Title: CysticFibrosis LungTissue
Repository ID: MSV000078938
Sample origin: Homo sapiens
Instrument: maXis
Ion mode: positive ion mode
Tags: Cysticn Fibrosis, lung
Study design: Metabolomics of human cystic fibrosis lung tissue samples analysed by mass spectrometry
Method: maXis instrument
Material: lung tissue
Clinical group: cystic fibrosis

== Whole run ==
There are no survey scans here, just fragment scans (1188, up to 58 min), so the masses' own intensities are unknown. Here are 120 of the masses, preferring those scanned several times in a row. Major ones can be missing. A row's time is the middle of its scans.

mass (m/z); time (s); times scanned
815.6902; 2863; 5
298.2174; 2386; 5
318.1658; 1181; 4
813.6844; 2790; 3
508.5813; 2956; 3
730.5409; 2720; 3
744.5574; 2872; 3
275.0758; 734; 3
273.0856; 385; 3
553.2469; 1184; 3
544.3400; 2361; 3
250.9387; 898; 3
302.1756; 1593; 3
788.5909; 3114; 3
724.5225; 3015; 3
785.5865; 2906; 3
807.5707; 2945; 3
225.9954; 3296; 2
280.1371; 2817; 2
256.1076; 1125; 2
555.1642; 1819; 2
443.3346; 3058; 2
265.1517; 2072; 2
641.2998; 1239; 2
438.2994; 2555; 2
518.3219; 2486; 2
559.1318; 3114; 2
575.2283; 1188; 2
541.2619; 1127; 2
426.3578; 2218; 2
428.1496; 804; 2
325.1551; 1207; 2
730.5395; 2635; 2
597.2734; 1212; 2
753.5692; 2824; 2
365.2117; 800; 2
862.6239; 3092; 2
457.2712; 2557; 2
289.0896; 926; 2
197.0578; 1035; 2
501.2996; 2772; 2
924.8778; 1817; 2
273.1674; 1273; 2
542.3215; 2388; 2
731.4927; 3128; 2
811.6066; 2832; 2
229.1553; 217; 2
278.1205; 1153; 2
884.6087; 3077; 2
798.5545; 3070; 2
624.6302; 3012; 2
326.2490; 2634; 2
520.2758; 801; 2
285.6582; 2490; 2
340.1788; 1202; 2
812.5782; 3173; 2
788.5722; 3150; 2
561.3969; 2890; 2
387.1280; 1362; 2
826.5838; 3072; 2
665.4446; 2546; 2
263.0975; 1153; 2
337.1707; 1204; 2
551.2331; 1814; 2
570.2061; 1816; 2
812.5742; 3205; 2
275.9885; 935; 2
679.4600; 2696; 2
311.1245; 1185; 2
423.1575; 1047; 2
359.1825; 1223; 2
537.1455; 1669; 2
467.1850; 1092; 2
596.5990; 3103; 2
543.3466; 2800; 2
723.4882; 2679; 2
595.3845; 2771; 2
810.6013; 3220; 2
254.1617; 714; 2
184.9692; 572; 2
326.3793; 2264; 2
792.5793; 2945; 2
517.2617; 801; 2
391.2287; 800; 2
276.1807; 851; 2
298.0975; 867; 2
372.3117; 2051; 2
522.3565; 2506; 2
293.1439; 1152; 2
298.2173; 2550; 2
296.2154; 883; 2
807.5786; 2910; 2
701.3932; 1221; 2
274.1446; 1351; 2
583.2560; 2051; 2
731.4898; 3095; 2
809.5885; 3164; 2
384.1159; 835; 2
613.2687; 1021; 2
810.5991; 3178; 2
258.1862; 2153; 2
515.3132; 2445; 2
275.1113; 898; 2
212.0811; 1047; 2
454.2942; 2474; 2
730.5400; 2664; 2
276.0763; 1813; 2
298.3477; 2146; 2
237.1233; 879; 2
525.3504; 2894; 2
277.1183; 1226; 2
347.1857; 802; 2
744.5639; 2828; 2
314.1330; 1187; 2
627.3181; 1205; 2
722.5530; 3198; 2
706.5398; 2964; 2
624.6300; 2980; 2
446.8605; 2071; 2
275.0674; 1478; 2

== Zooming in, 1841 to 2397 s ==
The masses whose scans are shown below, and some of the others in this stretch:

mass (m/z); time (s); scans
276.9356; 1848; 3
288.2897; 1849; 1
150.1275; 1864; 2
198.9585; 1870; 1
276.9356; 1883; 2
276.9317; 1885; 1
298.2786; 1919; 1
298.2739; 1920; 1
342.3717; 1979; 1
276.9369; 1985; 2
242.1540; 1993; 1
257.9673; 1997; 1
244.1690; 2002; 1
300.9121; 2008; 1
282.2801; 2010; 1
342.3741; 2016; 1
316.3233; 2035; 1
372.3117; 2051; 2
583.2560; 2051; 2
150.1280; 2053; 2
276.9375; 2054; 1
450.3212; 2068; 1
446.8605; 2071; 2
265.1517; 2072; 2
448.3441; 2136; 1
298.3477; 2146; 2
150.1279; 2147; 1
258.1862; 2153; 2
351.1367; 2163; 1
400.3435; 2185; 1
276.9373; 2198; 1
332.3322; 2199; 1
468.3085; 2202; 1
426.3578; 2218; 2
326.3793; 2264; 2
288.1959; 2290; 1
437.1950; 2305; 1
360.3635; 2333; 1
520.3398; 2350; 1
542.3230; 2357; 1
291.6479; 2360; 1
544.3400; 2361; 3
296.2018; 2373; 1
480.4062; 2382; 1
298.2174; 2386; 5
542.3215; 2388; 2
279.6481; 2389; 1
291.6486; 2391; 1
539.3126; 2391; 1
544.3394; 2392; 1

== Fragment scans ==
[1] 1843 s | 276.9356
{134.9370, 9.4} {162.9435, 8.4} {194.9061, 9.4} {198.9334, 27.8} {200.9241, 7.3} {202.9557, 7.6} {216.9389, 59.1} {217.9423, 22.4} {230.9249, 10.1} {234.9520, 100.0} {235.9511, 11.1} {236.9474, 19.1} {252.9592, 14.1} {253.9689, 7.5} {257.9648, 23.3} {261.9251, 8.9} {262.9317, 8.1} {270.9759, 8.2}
Reads as inorganic or metal-containing ion. Estimated probability 0.80.

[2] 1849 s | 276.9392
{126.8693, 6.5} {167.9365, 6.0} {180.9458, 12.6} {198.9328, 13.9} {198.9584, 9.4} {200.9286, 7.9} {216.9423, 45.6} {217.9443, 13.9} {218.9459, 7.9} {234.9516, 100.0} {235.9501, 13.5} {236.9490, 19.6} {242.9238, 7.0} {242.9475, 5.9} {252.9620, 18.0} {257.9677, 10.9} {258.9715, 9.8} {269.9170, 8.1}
Reads as inorganic or metal-containing ion. Estimated probability 0.80.

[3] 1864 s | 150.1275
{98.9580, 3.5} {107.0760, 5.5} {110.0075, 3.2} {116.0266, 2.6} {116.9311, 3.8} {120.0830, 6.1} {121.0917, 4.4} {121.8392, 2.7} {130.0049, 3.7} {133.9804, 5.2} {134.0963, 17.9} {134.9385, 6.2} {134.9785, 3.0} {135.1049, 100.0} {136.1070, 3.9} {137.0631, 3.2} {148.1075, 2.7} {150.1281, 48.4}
The ion is C10H16N+. Estimated probability 0.95. Likely class: Pyridines and derivatives. A better scan would help confirm this.
Peak assignments:
  150.1281 C10H16N+ precursor
  134.0963 C9H12N+ loss of CH4

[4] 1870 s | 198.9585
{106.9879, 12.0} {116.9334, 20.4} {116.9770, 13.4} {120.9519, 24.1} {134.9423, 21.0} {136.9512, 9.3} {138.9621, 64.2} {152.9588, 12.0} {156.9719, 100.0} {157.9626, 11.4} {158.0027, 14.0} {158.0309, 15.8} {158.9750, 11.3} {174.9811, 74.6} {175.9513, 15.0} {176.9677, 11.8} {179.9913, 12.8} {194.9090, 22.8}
Reads as inorganic or metal-containing ion. Estimated probability 0.80.

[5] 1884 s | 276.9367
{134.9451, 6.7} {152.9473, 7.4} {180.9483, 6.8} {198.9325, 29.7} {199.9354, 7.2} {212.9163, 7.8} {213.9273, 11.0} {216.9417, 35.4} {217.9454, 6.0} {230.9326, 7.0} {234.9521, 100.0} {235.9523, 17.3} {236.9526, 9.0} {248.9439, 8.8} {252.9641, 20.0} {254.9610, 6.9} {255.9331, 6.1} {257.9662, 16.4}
Reads as inorganic or metal-containing ion. Estimated probability 0.80.

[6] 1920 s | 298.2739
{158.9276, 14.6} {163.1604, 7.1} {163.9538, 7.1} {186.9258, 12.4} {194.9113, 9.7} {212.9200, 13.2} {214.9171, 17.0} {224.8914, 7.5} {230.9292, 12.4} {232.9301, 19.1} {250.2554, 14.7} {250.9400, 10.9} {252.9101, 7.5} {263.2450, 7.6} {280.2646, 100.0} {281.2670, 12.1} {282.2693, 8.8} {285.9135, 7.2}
The ion is C18H36NO2+. Estimated probability 0.98.
Peak assignments:
  280.2646 C18H34NO+ loss of H2O
  250.2554 C17H32N+ loss of CH4O2

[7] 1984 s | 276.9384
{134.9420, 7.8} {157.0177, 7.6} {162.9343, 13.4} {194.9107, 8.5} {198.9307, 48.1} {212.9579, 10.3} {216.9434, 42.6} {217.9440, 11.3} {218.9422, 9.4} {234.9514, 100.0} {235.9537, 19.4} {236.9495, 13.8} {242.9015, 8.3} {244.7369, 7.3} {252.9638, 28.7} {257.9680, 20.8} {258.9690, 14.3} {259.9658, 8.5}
Reads as inorganic or metal-containing ion. Estimated probability 0.80.

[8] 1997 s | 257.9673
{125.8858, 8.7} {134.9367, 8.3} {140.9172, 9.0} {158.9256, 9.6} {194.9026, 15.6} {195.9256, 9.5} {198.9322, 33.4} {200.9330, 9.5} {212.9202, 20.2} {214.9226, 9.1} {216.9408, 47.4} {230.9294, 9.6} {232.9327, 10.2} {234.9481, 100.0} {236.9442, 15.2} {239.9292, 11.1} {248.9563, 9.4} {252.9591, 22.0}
Reads as inorganic or metal-containing ion. Estimated probability 0.80.

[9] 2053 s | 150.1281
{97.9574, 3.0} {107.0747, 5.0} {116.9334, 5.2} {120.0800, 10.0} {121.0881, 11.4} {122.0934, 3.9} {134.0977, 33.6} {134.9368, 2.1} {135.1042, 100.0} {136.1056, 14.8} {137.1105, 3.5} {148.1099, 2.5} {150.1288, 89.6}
The ion is C10H16N+. Estimated probability 1.00. Likely class: Pyridines and derivatives.
Peak assignments:
  150.1288 C10H16N+ precursor
  134.0977 C9H12N+ loss of CH4
  120.0800 C8H10N+ loss of C2H6

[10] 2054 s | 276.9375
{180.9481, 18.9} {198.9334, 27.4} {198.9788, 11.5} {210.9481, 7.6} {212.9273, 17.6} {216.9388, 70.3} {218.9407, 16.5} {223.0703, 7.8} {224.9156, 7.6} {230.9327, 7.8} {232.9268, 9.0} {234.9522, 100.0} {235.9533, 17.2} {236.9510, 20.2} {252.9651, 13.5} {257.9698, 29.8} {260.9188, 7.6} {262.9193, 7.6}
Reads as inorganic or metal-containing ion. Estimated probability 0.80.

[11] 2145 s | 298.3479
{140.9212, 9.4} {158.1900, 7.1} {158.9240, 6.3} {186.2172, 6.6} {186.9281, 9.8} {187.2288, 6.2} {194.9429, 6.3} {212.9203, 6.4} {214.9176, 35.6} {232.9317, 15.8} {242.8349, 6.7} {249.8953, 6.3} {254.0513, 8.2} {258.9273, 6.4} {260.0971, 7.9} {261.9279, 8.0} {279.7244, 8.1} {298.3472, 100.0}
Ion formula probably C20H44N+. A better scan would help confirm this.

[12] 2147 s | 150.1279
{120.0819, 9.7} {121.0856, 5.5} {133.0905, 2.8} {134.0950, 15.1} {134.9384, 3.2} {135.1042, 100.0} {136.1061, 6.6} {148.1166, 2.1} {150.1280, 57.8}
Ion formula probably C10H16N+. Estimated probability 0.90.
Peak assignments:
  150.1280 C10H16N+ precursor
  134.0950 C9H12N+ loss of CH4
  120.0819 C8H10N+ loss of C2H6

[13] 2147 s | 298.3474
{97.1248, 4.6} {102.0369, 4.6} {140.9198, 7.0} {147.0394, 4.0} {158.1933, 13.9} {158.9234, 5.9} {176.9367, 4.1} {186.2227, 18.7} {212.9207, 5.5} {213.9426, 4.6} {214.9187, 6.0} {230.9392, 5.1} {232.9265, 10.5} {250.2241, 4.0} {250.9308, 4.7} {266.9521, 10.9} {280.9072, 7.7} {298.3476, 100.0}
Ion formula probably C20H44N+.

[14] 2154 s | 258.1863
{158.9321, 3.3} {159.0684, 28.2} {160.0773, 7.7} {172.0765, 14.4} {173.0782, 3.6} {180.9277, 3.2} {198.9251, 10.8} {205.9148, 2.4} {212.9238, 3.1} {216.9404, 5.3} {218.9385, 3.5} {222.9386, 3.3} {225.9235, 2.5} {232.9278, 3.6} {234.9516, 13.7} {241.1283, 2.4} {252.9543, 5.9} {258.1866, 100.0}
C17H24NO+; most likely C17H23NO as [M+H]+. No structure assigned.

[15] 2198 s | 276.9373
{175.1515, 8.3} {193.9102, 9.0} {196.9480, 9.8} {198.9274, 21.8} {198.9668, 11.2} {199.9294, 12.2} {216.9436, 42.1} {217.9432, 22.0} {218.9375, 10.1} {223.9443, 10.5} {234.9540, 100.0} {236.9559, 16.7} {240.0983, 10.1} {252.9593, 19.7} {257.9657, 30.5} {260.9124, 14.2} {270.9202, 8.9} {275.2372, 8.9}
Reads as inorganic or metal-containing ion. A better scan would help confirm this. Estimated probability 0.58.

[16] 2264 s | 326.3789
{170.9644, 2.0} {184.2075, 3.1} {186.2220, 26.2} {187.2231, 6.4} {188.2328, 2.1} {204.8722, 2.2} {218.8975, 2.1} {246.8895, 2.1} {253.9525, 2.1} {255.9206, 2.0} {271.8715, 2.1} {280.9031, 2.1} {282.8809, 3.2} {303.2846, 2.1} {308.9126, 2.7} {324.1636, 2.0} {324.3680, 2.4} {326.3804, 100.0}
[M]+ of C22H48N; a weak lead is Didecyl-dimethylammonium, CCCCCCCCCC[N+](C)(C)CCCCCCCCCC or something close to it. Estimated probability 0.58. Likely class: Organonitrogen compounds.
Peak assignments:
  326.3804 C22H48N+ precursor
  186.2220 C12H28N+
  184.2075 C12H26N+

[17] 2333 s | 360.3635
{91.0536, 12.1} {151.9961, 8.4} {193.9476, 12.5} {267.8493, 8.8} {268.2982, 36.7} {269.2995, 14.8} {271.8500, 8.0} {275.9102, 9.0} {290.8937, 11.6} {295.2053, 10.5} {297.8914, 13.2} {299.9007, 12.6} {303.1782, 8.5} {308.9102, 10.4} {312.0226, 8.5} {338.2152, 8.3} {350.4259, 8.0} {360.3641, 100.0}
[M]+ of C25H46N; a weak lead is Cetalkonium, CCCCCCCCCCCCCCCC[N+](C)(C)Cc1ccccc1 or something close to it.

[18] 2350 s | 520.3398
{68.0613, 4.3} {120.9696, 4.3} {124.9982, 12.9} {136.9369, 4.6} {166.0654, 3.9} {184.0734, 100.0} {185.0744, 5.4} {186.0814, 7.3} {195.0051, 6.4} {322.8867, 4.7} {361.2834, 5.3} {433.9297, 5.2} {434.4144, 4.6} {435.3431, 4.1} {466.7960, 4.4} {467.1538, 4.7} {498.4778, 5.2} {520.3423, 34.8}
C26H51NO7P+; most likely C26H50NO7P as [M+H]+. No structure assigned. Estimated probability 0.92.
Peak assignments:
  520.3423 C26H51NO7P+ precursor
  195.0051 C5H8O6P+
  184.0734 C5H15NO4P+
  124.9982 C2H6O4P+
  120.9696 C2H2O4P+

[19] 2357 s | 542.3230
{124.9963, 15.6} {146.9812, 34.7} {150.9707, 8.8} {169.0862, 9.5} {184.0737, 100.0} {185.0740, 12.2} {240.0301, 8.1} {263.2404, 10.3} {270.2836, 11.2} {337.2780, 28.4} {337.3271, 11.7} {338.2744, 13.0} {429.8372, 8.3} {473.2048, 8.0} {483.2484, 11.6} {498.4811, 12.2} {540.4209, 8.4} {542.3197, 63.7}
Ion formula probably C28H49NO7P+. Estimated probability 0.82. Likely class: Glycerophospholipids.
Peak assignments:
  542.3197 C28H49NO7P+ precursor
  483.2484 C25H40O7P+ loss of C3H9N
  263.2404 C18H31O+
  184.0737 C5H15NO4P+
  169.0862 C9H13O3+

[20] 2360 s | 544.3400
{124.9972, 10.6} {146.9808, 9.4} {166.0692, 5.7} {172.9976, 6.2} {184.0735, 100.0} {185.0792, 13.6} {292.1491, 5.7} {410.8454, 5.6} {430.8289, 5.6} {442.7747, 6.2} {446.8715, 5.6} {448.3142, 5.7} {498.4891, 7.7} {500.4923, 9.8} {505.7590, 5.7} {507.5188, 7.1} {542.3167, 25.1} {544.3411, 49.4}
C28H51NO7P+; most likely C28H50NO7P as [M+H]+. No structure assigned. Estimated probability 0.80. Likely class: Glycerophospholipids.
Peak assignments:
  544.3411 C28H51NO7P+ precursor
  448.3142 C23H47NO5P+ loss of C5H4O2
  184.0735 C5H15NO4P+

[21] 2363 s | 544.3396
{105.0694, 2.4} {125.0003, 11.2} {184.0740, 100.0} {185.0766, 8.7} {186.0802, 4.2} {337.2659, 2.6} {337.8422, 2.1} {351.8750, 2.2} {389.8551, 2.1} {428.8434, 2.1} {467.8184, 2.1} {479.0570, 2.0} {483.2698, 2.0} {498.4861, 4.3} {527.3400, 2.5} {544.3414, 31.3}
A weak lead: LPC 20:4, C28H50NO7P, [M+H]+. Estimated probability 0.50.
Peak assignments:
  544.3414 C28H51NO7P+ precursor
  125.0003 C2H6O4P+

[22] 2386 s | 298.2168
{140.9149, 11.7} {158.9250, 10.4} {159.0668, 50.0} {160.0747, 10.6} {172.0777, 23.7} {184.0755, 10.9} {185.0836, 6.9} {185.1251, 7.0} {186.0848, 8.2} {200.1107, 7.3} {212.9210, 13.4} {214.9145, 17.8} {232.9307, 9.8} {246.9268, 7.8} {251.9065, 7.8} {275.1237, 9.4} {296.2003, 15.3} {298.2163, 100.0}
[M+H]+ of C20H27NO; a weak lead is CCCCCCCCC=CCc1cc(=O)c2ccccc2[nH]1 or something close to it.

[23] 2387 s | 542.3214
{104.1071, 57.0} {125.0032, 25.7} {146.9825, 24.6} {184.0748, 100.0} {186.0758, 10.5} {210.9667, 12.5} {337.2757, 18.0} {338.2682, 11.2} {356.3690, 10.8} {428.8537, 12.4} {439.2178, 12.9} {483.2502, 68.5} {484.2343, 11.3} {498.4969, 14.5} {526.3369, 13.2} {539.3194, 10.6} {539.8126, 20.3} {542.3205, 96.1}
Probably LPC 20:5, C28H48NO7P, as [M+H]+. Estimated probability 0.74.
Peak assignments:
  542.3205 C28H49NO7P+ precursor
  483.2502 C25H40O7P+ loss of C3H9N
  338.2682 C20H36NO3+
  337.2757 C21H37O3+
  186.0758 C8H12NO4+
  146.9825 C4H4O4P+
  104.1071 C5H14NO+

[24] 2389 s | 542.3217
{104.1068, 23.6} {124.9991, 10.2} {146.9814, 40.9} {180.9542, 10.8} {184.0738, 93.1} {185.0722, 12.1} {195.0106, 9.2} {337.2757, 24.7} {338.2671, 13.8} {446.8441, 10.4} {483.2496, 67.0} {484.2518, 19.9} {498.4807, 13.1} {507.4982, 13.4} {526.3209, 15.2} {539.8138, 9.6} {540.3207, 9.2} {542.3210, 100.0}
A weak lead: LPC 20:5, C28H48NO7P, [M+H]+. Estimated probability 0.58.
Peak assignments:
  542.3210 C28H49NO7P+ precursor
  483.2496 C25H40O7P+ loss of C3H9N
  338.2671 C20H36NO3+
  337.2757 C21H37O3+
  180.9542 C3H2O7P+
  124.9991 C2H6O4P+
  104.1068 C5H14NO+

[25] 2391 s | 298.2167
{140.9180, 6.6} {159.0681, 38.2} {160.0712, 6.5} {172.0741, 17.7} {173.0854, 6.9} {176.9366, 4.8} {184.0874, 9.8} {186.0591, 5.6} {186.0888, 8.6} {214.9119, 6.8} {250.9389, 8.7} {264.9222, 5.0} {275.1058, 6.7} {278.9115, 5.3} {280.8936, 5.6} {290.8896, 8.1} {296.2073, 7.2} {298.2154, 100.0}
C20H28NO+; most likely C20H27NO as [M+H]+. No structure assigned.

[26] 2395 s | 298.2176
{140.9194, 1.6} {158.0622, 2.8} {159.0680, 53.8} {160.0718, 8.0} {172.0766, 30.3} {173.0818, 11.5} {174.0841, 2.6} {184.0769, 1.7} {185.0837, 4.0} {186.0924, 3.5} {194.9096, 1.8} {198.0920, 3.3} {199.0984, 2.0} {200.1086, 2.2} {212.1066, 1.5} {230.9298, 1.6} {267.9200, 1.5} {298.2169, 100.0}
[M+H]+ of C20H27NO; a weak lead is CCCCCCCCC=CCc1cc(=O)c2ccccc2[nH]1 or something close to it. Estimated probability 0.52.
Peak assignments:
  298.2169 C20H28NO+ precursor
  200.1086 C13H14NO+ loss of C7H14
  198.0920 C13H12NO+
  186.0924 C12H12NO+
  172.0766 C11H10NO+

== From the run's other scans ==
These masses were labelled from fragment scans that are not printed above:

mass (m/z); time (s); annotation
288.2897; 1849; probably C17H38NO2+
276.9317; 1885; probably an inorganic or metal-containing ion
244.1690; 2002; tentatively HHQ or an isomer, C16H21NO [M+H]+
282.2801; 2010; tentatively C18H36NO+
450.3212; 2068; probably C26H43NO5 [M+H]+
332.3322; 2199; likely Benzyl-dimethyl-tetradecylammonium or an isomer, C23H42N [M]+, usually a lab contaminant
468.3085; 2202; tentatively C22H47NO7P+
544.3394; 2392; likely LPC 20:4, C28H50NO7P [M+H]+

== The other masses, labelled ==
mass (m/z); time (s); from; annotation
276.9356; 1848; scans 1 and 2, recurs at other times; probably an inorganic or metal-containing ion (perhaps background, or a peak's tail)
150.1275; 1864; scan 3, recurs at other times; probably C10H16N+ (perhaps background, or a peak's tail)
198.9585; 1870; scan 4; probably an inorganic or metal-containing ion
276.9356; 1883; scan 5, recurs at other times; probably an inorganic or metal-containing ion (perhaps background, or a peak's tail)
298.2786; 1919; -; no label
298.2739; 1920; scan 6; C18H36NO2+
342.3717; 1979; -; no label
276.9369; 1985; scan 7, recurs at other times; probably an inorganic or metal-containing ion (perhaps background, or a peak's tail)
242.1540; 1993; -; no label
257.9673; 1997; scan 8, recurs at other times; probably an inorganic or metal-containing ion (perhaps background, or a peak's tail)
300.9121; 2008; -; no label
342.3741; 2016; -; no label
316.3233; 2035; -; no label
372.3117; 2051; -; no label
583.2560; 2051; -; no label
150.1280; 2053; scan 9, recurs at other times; C10H16N+ (perhaps background, or a peak's tail)
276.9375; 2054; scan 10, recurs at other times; probably an inorganic or metal-containing ion (perhaps background, or a peak's tail)
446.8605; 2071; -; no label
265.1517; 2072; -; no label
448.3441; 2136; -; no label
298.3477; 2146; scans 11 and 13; tentatively C20H44N+
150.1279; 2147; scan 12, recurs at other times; tentatively C10H16N+ (perhaps background, or a peak's tail)
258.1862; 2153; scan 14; probably C17H23NO [M+H]+
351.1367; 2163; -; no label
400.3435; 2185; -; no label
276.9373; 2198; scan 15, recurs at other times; probably an inorganic or metal-containing ion (perhaps background, or a peak's tail)
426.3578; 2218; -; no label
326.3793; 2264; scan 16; tentatively Didecyl-dimethylammonium or an isomer, C22H48N [M]+, usually a lab contaminant
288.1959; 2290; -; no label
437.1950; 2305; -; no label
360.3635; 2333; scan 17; tentatively Cetalkonium or an isomer, C25H46N [M]+, usually a lab contaminant
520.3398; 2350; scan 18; probably C26H50NO7P [M+H]+
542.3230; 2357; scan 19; tentatively C28H49NO7P+
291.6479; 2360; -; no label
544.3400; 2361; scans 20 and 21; tentatively LPC 20:4, C28H50NO7P [M+H]+
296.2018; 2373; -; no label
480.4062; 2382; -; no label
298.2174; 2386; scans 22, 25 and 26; tentatively CCCCCCCCC=CCc1cc(=O)c2ccccc2[nH]1 or an isomer, C20H27NO [M+H]+
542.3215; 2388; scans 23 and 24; likely LPC 20:5, C28H48NO7P [M+H]+
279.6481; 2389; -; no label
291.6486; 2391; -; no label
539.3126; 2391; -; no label